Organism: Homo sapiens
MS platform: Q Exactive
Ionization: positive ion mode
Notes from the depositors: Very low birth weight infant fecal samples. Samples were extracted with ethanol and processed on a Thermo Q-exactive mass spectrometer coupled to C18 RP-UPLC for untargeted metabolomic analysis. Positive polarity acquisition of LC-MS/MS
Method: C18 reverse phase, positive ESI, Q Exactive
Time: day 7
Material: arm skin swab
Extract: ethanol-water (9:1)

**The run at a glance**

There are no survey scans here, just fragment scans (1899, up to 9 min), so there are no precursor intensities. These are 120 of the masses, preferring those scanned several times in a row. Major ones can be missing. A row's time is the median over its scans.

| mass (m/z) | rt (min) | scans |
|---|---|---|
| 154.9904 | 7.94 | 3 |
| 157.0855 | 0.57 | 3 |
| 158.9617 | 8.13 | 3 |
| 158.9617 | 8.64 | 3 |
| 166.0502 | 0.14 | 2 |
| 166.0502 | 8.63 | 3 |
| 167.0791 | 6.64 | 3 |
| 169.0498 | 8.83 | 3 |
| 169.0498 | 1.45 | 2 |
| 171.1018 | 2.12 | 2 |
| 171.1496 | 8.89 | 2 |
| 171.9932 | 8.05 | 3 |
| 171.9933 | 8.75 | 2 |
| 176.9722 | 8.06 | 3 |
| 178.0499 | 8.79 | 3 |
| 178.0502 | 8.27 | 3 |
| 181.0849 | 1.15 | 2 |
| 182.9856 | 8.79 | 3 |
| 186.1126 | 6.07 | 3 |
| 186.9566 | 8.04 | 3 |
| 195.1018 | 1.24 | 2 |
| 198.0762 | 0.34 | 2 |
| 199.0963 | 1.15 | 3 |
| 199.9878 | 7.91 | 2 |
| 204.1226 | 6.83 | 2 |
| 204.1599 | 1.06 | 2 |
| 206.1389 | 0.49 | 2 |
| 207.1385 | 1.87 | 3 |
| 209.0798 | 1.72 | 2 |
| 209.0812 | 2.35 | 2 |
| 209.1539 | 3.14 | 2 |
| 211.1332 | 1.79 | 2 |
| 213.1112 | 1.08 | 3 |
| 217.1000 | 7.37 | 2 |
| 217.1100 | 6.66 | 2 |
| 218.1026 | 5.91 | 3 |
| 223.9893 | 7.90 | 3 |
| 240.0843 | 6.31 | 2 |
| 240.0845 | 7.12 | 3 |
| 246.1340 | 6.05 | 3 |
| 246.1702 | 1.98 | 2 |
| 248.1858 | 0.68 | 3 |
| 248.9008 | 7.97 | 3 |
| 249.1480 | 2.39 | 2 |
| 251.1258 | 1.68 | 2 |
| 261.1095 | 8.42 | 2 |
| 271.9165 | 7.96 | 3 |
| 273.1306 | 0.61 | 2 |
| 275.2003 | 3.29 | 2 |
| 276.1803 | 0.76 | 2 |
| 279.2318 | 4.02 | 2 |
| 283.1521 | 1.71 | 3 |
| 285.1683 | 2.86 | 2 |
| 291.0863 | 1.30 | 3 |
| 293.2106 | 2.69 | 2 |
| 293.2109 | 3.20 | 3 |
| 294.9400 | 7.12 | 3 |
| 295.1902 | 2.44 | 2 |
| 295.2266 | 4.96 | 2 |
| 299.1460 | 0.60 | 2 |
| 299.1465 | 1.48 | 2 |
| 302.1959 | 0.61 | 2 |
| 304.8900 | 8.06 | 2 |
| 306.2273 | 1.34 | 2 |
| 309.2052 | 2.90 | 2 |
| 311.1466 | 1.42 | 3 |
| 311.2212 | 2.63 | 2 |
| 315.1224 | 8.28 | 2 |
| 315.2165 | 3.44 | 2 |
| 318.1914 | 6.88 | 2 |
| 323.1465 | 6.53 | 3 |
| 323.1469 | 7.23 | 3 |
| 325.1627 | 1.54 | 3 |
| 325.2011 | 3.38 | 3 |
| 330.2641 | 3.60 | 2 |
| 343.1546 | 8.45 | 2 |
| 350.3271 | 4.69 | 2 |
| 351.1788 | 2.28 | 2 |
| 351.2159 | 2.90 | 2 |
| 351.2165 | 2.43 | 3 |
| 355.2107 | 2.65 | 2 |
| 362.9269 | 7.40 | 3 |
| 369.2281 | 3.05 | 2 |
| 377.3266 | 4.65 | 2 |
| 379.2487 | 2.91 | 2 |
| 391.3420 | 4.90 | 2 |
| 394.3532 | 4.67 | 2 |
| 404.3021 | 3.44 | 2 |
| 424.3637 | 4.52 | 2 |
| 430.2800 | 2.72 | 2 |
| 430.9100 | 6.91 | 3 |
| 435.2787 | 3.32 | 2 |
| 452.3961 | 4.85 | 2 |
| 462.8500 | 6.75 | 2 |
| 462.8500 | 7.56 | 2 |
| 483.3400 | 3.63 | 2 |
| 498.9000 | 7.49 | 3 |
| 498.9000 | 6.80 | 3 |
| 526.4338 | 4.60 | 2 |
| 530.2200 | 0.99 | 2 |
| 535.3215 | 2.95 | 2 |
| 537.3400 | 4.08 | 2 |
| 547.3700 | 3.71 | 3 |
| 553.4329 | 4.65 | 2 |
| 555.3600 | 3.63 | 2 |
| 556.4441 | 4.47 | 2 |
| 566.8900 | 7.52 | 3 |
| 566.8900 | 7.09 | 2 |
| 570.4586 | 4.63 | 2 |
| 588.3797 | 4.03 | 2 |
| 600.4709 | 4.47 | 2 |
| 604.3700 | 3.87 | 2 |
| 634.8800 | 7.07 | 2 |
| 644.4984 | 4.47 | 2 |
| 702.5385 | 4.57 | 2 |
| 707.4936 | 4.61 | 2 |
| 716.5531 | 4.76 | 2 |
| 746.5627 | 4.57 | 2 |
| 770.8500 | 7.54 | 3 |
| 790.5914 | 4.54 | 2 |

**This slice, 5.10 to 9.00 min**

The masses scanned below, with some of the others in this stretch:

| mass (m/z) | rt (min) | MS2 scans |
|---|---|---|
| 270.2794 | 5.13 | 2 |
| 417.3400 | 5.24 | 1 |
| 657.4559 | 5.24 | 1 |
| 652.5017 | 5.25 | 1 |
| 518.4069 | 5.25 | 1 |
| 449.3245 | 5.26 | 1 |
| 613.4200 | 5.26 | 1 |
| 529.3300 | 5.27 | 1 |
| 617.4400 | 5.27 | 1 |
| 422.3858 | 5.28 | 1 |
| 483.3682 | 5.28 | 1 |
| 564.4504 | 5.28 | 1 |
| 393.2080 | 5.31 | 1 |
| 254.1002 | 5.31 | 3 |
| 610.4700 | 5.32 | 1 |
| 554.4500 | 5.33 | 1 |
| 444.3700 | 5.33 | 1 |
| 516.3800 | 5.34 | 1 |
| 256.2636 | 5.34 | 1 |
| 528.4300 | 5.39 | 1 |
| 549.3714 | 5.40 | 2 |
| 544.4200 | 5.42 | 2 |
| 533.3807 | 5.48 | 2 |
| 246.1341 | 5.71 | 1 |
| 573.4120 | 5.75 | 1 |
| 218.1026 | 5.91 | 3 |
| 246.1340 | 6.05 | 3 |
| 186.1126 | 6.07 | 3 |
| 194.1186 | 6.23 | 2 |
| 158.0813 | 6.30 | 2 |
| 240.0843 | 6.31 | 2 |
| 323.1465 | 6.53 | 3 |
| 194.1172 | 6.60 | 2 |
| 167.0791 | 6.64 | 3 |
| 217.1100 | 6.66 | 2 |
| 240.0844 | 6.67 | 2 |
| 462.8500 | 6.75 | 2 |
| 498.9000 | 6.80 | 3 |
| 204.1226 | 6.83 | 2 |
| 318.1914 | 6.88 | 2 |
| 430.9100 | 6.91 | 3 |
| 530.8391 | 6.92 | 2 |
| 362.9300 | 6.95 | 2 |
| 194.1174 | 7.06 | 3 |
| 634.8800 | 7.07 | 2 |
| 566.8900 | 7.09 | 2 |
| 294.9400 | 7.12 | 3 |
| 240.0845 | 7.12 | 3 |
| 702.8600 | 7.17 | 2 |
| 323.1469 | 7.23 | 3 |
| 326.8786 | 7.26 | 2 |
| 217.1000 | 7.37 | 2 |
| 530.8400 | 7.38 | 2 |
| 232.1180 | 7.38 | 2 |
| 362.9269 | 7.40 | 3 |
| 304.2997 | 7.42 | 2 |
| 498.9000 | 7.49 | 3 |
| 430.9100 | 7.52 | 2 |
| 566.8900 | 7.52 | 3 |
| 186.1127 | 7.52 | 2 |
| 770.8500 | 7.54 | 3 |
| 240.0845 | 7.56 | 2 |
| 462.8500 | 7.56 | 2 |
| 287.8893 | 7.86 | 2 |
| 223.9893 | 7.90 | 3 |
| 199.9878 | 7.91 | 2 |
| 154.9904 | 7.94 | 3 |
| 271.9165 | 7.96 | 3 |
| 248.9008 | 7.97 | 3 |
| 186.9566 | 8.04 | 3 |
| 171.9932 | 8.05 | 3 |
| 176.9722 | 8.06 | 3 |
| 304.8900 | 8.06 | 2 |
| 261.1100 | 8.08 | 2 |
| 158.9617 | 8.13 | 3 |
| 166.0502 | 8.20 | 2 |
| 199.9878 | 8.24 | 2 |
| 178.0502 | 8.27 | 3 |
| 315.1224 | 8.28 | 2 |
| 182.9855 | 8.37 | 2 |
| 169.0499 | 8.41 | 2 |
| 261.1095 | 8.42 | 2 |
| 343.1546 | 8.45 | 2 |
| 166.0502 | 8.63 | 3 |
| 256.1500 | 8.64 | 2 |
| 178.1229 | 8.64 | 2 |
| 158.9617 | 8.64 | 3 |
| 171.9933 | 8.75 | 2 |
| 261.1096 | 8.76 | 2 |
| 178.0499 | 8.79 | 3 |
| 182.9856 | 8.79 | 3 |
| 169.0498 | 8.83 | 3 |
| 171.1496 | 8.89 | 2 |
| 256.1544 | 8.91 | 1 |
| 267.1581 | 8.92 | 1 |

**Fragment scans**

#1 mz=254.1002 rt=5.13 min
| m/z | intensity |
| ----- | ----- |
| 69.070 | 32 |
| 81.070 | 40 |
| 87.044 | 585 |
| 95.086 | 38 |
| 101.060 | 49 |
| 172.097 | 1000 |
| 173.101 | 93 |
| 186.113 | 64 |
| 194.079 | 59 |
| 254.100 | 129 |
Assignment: Fragment formulas: 194.079 C8H13NNaO3+, 186.113 C9H16NO3+, 172.097 C8H14NO3+, 87.044 C4H7O2+. Tentatively 2-[acetyl(2-acetyloxyethyl)amino]ethyl acetate, CC(=O)OCCN(CCOC(C)=O)C(C)=O (C10H17NO5, [M+Na]+). Likely class: Carboxylic acids and derivatives.
Structure candidates for C10H17NO5 [M+Na]+, most likely first:
  2-[acetyl(2-acetyloxyethyl)amino]ethyl acetate, CC(=O)OCCN(CCOC(C)=O)C(C)=O (0.64)
  none of these (0.36)

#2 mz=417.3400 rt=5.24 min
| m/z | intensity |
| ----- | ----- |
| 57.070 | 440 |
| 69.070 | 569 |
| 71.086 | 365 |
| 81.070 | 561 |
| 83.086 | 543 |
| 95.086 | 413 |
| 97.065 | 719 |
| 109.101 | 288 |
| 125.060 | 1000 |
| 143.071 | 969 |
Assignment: Ion formula probably C27H45O3+. This scan alone may not settle the call.

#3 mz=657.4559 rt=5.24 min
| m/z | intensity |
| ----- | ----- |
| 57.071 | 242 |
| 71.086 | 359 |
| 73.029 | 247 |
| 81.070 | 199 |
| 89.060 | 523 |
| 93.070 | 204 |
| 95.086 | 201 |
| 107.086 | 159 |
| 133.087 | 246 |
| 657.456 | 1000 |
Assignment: Ion formula probably C36H65O10+. This ion alone may not settle the call.

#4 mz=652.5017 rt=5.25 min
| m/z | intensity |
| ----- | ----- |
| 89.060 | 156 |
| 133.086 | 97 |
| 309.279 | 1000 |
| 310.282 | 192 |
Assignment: [M+NH4]+ of C34H66O10; a weak lead is CCCCCCCCC=CCCCCCCCC(=O)OCCOCCOCCOCCOCCOCCOCCOCCO or something close to it. Likely class: Fatty Acyls.

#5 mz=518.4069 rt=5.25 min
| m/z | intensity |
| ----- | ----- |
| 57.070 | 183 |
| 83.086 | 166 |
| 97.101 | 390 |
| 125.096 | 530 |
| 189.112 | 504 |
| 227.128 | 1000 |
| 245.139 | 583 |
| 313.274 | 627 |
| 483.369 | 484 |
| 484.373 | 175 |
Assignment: Precursor loses H2O + NH3 to 483.369. Ion formula probably C28H56NO7+.

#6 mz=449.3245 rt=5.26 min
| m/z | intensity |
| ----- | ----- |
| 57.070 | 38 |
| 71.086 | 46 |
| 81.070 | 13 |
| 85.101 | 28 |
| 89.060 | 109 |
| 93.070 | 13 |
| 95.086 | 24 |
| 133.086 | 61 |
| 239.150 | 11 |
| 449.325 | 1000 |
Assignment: Ion formula probably C25H46NaO5+.

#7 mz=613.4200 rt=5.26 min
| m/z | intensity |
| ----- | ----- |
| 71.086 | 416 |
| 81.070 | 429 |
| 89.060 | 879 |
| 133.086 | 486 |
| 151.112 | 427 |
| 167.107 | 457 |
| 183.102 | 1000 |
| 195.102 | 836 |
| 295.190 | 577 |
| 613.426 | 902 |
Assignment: By mass alone: 89.060 C4H9O2+, 81.070 C6H9+, 71.086 C5H11+. Possible markers: 89.060 (polyethylene glycol unit).

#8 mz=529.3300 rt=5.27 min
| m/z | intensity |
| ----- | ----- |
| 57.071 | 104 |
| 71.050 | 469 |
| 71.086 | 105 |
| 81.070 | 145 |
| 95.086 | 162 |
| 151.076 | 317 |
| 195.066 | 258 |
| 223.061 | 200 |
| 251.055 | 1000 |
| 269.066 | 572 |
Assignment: By mass alone: 95.086 C7H11+, 81.070 C6H9+, 71.086 C5H11+, 57.071 C4H9+. Candidate ion formulas, none certain: C28H50O7P+ 0.21.

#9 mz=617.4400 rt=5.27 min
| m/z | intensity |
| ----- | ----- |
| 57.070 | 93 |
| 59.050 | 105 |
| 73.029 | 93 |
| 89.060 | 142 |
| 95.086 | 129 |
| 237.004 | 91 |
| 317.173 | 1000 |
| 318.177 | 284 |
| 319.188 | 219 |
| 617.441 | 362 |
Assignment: By mass alone: 95.086 C7H11+, 89.060 C4H9O2+, 73.029 C3H5O2+, 59.050 C3H7O+, 57.070 C4H9+.

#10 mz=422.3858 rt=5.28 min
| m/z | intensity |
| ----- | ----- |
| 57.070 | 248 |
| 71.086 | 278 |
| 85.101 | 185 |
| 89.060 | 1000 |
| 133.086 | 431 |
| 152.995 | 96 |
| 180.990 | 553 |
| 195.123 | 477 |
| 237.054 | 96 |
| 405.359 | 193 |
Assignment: Precursor loses NH3 to 405.359. Likely formula C23H48O5 ([M+NH4]+, ion C23H52NO5+).
Structure candidates for C23H48O5 [M+NH4]+, most likely first:
  2-[2-[2-(2-pentadecoxyethoxy)ethoxy]ethoxy]ethanol, CCCCCCCCCCCCCCCOCCOCCOCCOCCO (0.42)
  none of these (0.58)

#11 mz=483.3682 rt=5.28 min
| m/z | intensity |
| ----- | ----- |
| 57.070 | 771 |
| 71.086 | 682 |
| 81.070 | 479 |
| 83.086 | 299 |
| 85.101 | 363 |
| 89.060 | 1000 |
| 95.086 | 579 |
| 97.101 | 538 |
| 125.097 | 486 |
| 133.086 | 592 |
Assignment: By mass alone: 97.101 C7H13+, 95.086 C7H11+, 89.060 C4H9O2+, 71.086 C5H11+, 57.070 C4H9+. Possible markers: 89.060 (polyethylene glycol unit). Candidate ion formulas, none certain: C28H51O6+ 0.52. The first would be C28H50O6 as [M+H]+.

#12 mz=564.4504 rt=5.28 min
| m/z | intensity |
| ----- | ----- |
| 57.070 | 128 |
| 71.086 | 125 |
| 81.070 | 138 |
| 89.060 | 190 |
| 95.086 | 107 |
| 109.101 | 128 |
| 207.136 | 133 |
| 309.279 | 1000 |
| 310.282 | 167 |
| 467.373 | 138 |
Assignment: Assigned ions: 309.279 C20H37O2+, 81.070 C6H9+. [M+NH4]+ of C30H58O8; a weak lead is CCCCCCCCC=CCCCCCCCC(=O)OCCOCCOCCOCCOCCOCCO or something close to it. Likely class: Fatty Acyls.

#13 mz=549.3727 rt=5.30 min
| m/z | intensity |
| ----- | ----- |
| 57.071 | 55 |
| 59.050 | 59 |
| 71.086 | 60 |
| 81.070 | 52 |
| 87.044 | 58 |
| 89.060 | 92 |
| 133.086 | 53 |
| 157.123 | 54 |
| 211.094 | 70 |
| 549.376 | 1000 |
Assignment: Ion formula probably C30H54NaO7+.

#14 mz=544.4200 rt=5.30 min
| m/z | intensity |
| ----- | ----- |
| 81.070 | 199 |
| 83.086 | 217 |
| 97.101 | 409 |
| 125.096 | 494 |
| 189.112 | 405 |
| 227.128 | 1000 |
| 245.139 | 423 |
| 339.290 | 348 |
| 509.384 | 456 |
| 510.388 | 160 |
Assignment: Precursor loses H2O + NH3 to 509.384. Peaks explained: 509.384 C30H53O6+, 245.139 C12H21O5+, 227.128 C12H19O4+, 97.101 C7H13+. Ion formula probably C30H58NO7+.

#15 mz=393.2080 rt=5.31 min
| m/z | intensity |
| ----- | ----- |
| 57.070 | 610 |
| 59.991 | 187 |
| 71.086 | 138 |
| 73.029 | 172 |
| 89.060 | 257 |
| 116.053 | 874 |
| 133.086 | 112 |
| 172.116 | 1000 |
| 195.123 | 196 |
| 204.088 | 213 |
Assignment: Likely formula C18H36N2OS3 ([M+H]+, ion C18H37N2OS3+). This scan alone may not settle the call.
Structure candidates for C18H36N2OS3 [M+H]+, most likely first:
  CCCCN(CCCC)C(=O)SSC(=S)N(CCCC)CCCC (in silico) (0.12)
  none of these (0.88)

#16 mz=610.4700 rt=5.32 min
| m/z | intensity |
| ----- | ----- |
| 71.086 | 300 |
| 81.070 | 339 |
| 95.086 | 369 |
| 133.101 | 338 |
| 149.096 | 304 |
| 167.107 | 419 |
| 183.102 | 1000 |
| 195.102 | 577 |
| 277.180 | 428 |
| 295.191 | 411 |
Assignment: Ion formula probably C35H64NO7+.
Structure candidates for C35H60O7 [M+NH4]+, most likely first:
  CCCCCCCCCCCCC(O)C1CCC(C(O)CCCCC(=O)CC2CCCC(CC3=CC(C)OC3=O)O2)O1 (0.20)
  CCCCCCCCC(O)C1CCC(C2CCC(C(O)CCCCC(=O)CCCCCCCC3=CC(C)OC3=O)O2)O1 (0.05)
  none of these (0.75)

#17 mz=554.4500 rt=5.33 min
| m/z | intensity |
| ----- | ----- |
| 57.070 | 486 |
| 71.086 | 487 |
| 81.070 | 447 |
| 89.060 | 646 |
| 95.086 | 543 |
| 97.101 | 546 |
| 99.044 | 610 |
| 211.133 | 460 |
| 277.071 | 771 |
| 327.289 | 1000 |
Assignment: By mass alone: 97.101 C7H13+, 89.060 C4H9O2+, 81.070 C6H9+, 71.086 C5H11+, 57.070 C4H9+. Possible markers: 89.060 (polyethylene glycol unit).

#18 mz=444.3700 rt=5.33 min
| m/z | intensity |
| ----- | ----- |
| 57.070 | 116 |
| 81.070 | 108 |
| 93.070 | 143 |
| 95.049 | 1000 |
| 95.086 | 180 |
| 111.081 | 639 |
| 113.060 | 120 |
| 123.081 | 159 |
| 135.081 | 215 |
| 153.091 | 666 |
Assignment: Ion formula probably C25H50NO5+.

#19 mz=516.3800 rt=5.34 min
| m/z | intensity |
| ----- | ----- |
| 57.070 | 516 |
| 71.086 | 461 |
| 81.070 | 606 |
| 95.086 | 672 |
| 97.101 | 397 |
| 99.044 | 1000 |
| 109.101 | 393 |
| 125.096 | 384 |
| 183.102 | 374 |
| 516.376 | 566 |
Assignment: By mass alone: 97.101 C7H13+, 95.086 C7H11+, 81.070 C6H9+, 71.086 C5H11+, 57.070 C4H9+. Candidate ion formulas, none certain: C28H55NO5P+ 0.12.

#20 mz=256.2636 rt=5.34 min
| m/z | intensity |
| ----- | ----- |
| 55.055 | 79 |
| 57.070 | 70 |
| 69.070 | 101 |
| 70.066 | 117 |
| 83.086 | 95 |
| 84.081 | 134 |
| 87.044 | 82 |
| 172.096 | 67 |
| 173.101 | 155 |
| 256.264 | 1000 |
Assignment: Assigned ions: 84.081 C5H10N+, 70.066 C4H8N+. Likely formula C16H33NO ([M+H]+, ion C16H34NO+).

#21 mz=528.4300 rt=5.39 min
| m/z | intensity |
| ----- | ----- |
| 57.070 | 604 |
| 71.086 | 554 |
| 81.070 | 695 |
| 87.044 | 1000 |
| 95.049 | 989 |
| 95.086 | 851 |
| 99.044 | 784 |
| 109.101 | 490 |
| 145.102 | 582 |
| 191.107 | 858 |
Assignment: Fragment formulas: 191.107 C12H15O2+, 95.049 C6H7O+, 87.044 C4H7O2+. Likely formula C30H54O6 ([M+NH4]+, ion C30H58NO6+).

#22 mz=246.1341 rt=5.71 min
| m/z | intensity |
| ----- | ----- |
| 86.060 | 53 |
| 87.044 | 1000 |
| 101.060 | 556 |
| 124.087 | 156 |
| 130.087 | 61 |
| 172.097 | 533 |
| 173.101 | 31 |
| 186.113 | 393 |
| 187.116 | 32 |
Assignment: Peaks explained: 172.097 C8H14NO3+, 101.060 C5H9O2+, 87.044 C4H7O2+. Likely formula C11H19NO5 ([M+H]+, ion C11H20NO5+). Likely class: Carboxylic acids and derivatives.
Structure candidates for C11H19NO5 [M+H]+, most likely first:
  CCC(=O)OCCN(CCOC(C)=O)C(C)=O (in silico) (0.14)
  CCC(=O)N(CCOC(C)=O)CCOC(C)=O (in silico) (0.05)
  none of these (0.81)

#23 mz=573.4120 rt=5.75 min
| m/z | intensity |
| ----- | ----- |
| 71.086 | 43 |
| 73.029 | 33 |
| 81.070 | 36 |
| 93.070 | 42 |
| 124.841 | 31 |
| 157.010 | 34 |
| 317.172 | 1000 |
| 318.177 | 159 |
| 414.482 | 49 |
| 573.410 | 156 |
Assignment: Assigned ions: 317.172 C17H26NaO4+, 93.070 C7H9+, 71.086 C5H11+. Likely formula C33H58O6 ([M+Na]+, ion C33H58NaO6+).

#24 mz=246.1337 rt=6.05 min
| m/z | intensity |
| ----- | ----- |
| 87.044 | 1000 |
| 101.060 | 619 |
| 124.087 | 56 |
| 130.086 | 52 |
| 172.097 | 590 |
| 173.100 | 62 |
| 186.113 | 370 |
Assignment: Likely formula C11H19NO5 ([M+H]+, ion C11H20NO5+). Likely class: Carboxylic acids and derivatives.
Structure candidates for C11H19NO5 [M+H]+, most likely first:
  CCC(=O)OCCN(CCOC(C)=O)C(C)=O (in silico) (0.14)
  CCC(=O)N(CCOC(C)=O)CCOC(C)=O (in silico) (0.05)
  none of these (0.81)

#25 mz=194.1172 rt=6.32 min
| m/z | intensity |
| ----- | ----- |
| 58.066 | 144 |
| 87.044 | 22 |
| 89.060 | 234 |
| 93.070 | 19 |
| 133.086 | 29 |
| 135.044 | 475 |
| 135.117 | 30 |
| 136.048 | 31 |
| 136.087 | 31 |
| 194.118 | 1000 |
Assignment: Assigned product ions: 135.117 C10H15+, 135.044 C8H7O2+, 58.066 C3H8N+. Composition C11H16NO2+; not identified further.
Structure candidates for C11H16NO2 [M]+, most likely first:
  (4-carboxyphenyl)methyl-trimethylazanium, C[N+](C)(C)Cc1ccc(C(=O)O)cc1 (0.15)
  none of these (0.85)

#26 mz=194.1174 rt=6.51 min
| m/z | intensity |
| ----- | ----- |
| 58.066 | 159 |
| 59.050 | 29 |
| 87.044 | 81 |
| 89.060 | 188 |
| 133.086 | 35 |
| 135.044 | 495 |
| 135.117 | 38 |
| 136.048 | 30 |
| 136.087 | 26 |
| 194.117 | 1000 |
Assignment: Composition C11H16NO2+; not identified further.
Structure candidates for C11H16NO2 [M]+, most likely first:
  (4-carboxyphenyl)methyl-trimethylazanium, C[N+](C)(C)Cc1ccc(C(=O)O)cc1 (0.15)
  none of these (0.85)

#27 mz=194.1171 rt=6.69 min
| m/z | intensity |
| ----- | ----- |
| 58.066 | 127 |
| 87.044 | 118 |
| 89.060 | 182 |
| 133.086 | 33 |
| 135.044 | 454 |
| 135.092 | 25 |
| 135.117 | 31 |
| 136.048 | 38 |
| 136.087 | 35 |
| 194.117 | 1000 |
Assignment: Composition C11H16NO2+; not identified further.
Structure candidates for C11H16NO2 [M]+, most likely first:
  (4-carboxyphenyl)methyl-trimethylazanium, C[N+](C)(C)Cc1ccc(C(=O)O)cc1 (0.35)
  none of these (0.65)

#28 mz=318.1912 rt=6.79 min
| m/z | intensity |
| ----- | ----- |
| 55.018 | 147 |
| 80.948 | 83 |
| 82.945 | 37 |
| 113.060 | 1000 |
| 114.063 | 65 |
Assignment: Likely formula C15H24O6 ([M+NH4]+, ion C15H28NO6+).
Structure candidates for C15H24O6 [M+NH4]+, most likely first:
  2-[2-(2-prop-2-enoyloxypropoxy)propoxy]propyl prop-2-enoate, C=CC(=O)OCC(C)OCC(C)OCC(C)OC(=O)C=C (0.40)
  C=CC(=O)OCC(C)OCC(C)OC(C)COC(=O)C=C (0.13)
  C=CC(=O)OC(C)COCC(C)OCC(C)OC(=O)C=C (0.08)
  C=CC(=O)OCC(C)OC(C)COCC(C)OC(=O)C=C (0.03)
  3-[3-(3-prop-2-enoyloxypropoxy)propoxy]propyl prop-2-enoate, C=CC(=O)OCCCOCCCOCCCOC(=O)C=C (0.03)
  none of these (0.33)

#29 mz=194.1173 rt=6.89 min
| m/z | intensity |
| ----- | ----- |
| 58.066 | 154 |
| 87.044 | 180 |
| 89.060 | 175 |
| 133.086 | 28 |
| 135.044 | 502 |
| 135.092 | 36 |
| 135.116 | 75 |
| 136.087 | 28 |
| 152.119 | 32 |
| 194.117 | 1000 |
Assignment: Composition C11H16NO2+; not identified further.
Structure candidates for C11H16NO2 [M]+, most likely first:
  (4-carboxyphenyl)methyl-trimethylazanium, C[N+](C)(C)Cc1ccc(C(=O)O)cc1 (0.15)
  none of these (0.85)

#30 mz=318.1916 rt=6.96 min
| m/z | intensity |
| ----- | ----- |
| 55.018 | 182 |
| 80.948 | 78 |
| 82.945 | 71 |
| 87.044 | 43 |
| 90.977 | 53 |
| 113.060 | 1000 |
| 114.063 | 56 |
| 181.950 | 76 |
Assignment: Fragments: 113.060 C6H9O2+, 55.018 C3H3O+. Likely formula C15H24O6 ([M+NH4]+, ion C15H28NO6+).
Structure candidates for C15H24O6 [M+NH4]+, most likely first:
  2-[2-(2-prop-2-enoyloxypropoxy)propoxy]propyl prop-2-enoate, C=CC(=O)OCC(C)OCC(C)OCC(C)OC(=O)C=C (0.40)
  C=CC(=O)OCC(C)OCC(C)OC(C)COC(=O)C=C (0.13)
  C=CC(=O)OC(C)COCC(C)OCC(C)OC(=O)C=C (0.08)
  C=CC(=O)OCC(C)OC(C)COCC(C)OC(=O)C=C (0.03)
  3-[3-(3-prop-2-enoyloxypropoxy)propoxy]propyl prop-2-enoate, C=CC(=O)OCCCOCCCOCCCOC(=O)C=C (0.03)
  none of these (0.33)

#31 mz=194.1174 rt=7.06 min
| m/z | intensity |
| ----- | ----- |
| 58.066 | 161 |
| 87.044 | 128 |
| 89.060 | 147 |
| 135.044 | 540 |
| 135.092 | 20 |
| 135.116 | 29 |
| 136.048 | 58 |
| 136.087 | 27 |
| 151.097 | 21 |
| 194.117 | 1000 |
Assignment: Fragment formulas: 135.116 C10H15+, 135.044 C8H7O2+, 87.044 C4H7O2+, 58.066 C3H8N+. Composition C11H16NO2+; not identified further.
Structure candidates for C11H16NO2 [M]+, most likely first:
  (4-carboxyphenyl)methyl-trimethylazanium, C[N+](C)(C)Cc1ccc(C(=O)O)cc1 (0.35)
  none of these (0.65)

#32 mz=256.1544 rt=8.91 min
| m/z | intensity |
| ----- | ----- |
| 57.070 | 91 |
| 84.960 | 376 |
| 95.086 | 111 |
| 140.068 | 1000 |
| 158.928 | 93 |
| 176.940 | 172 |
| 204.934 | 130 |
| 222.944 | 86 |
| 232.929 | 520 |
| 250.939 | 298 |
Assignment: Ion formula probably C13H22NO4+. This ion alone may not settle the call. Some main peaks are unassigned, so the spectrum may be mixed.

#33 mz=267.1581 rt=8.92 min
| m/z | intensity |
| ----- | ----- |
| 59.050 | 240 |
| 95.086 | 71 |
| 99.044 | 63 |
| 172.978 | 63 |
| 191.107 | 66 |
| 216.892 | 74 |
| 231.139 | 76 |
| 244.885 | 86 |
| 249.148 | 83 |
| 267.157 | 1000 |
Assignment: Precursor loses H2O to 249.148, 2 H2O to 231.139. Likely formula C15H22O4 ([M+H]+, ion C15H23O4+).

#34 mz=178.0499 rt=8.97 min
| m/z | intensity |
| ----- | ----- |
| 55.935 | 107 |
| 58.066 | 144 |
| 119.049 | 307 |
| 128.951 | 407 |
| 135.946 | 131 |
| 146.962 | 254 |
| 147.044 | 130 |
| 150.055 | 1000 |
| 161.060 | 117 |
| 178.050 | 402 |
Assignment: Precursor loses CO to 150.055. Ion formula probably C9H8NO3+.

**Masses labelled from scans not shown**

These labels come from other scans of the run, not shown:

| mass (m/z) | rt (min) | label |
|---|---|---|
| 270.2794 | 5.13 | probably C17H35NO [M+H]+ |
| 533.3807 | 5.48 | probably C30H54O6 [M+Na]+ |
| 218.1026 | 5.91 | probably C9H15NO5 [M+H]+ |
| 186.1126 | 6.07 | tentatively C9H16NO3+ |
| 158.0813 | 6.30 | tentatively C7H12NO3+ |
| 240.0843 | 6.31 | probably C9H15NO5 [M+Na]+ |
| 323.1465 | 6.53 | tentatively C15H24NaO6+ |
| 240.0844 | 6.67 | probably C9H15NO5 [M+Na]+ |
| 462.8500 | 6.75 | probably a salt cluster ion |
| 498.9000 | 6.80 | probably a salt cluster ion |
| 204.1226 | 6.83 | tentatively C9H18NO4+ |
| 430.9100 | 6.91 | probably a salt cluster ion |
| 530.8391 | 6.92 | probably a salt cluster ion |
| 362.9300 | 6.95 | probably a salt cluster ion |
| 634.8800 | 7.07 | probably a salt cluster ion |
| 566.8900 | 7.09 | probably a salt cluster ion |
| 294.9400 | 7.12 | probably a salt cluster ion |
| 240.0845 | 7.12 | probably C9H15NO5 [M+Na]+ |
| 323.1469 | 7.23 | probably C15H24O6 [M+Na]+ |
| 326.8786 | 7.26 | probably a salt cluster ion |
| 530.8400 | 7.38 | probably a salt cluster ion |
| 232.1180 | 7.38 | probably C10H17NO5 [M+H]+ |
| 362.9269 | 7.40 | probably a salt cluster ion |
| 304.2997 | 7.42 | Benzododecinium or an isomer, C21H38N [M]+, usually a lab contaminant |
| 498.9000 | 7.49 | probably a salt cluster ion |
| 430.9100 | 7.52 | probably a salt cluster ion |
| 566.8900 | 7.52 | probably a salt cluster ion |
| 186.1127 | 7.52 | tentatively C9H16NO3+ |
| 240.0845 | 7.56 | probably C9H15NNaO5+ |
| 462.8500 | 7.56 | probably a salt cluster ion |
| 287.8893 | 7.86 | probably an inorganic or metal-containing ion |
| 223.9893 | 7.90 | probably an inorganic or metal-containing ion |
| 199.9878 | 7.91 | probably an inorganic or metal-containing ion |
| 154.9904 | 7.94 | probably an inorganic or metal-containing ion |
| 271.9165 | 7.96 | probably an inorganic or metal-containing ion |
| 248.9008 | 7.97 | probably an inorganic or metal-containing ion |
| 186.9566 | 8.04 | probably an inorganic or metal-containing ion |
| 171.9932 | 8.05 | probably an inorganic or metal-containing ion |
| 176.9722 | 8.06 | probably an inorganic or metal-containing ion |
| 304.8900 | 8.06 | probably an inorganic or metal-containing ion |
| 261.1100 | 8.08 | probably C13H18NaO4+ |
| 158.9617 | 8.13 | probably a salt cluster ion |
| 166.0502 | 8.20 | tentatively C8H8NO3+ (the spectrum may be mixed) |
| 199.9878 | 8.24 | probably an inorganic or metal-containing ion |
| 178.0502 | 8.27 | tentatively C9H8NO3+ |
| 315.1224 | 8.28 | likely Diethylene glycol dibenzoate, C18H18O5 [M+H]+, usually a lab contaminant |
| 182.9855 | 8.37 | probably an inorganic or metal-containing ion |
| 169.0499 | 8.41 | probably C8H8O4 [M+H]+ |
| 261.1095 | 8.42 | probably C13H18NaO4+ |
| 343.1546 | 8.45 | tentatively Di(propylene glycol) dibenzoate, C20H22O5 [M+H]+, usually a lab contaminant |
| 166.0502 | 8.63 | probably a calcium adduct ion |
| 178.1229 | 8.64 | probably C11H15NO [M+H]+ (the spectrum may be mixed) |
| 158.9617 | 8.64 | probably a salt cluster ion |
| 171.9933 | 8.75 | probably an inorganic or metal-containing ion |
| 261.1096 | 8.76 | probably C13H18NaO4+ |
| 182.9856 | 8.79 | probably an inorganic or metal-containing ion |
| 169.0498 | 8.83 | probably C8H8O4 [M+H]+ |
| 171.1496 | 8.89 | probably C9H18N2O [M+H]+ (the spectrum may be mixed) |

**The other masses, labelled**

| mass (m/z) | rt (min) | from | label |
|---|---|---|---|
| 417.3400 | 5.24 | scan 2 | tentatively C27H45O3+ |
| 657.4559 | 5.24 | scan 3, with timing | tentatively C36H65O10+, though it may just be [M+Na]+ of the molecule that gives 652.5017 (C34H66O10), usually a lab contaminant |
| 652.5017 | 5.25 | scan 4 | tentatively CCCCCCCCC=CCCCCCCCC(=O)OCCOCCOCCOCCOCCOCCOCCOCCO or an isomer, C34H66O10 [M+NH4]+, usually a lab contaminant |
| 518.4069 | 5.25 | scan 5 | tentatively C28H56NO7+ |
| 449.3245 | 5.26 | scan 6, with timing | tentatively C25H46NaO5+, though it may just be [M+2Na-H]+ of the molecule that gives 422.3858 (C23H48O5) |
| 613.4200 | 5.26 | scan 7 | unlabelled |
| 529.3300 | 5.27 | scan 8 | unlabelled |
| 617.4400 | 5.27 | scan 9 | unlabelled |
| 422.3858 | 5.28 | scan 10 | probably C23H48O5 [M+NH4]+ |
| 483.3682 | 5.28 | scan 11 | unlabelled |
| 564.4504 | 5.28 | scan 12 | tentatively CCCCCCCCC=CCCCCCCCC(=O)OCCOCCOCCOCCOCCOCCO or an isomer, C30H58O8 [M+NH4]+, usually a lab contaminant |
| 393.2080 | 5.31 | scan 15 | probably C18H36N2OS3 [M+H]+ |
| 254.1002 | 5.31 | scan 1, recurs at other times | tentatively 2-[acetyl(2-acetyloxyethyl)amino]ethyl acetate, C10H17NO5 [M+Na]+, usually a lab contaminant (perhaps background, or a peak's tail) |
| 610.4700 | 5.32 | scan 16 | tentatively C35H64NO7+ |
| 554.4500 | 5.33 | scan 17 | unlabelled |
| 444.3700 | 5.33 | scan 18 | tentatively C25H50NO5+ |
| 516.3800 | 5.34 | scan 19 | unlabelled |
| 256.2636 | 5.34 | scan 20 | probably C16H33NO [M+H]+ |
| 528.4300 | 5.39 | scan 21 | probably C30H54O6 [M+NH4]+ |
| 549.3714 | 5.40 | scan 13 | tentatively C30H54NaO7+ |
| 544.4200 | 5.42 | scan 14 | tentatively C30H58NO7+ |
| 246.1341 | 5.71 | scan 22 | probably C11H19NO5 [M+H]+ |
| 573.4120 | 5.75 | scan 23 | probably C33H58O6 [M+Na]+ |
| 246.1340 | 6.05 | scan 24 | probably C11H19NO5 [M+H]+ |
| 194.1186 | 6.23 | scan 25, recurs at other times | C11H16NO2+ (perhaps background, or a peak's tail) |
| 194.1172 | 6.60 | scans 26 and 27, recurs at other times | C11H16NO2+ (perhaps background, or a peak's tail) |
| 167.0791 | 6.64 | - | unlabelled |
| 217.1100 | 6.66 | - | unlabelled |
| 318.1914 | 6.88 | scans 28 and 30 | probably C15H24O6 [M+NH4]+ |
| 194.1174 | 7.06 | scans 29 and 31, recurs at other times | C11H16NO2+ (perhaps background, or a peak's tail) |
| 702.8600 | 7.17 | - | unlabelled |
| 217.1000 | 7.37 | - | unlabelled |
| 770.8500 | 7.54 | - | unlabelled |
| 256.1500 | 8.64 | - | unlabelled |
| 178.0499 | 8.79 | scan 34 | tentatively C9H8NO3+ |
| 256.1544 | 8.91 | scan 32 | tentatively C13H22NO4+ (the spectrum may be mixed) |
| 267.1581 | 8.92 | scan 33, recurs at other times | probably C15H22O4 [M+H]+ (perhaps background, or a peak's tail) |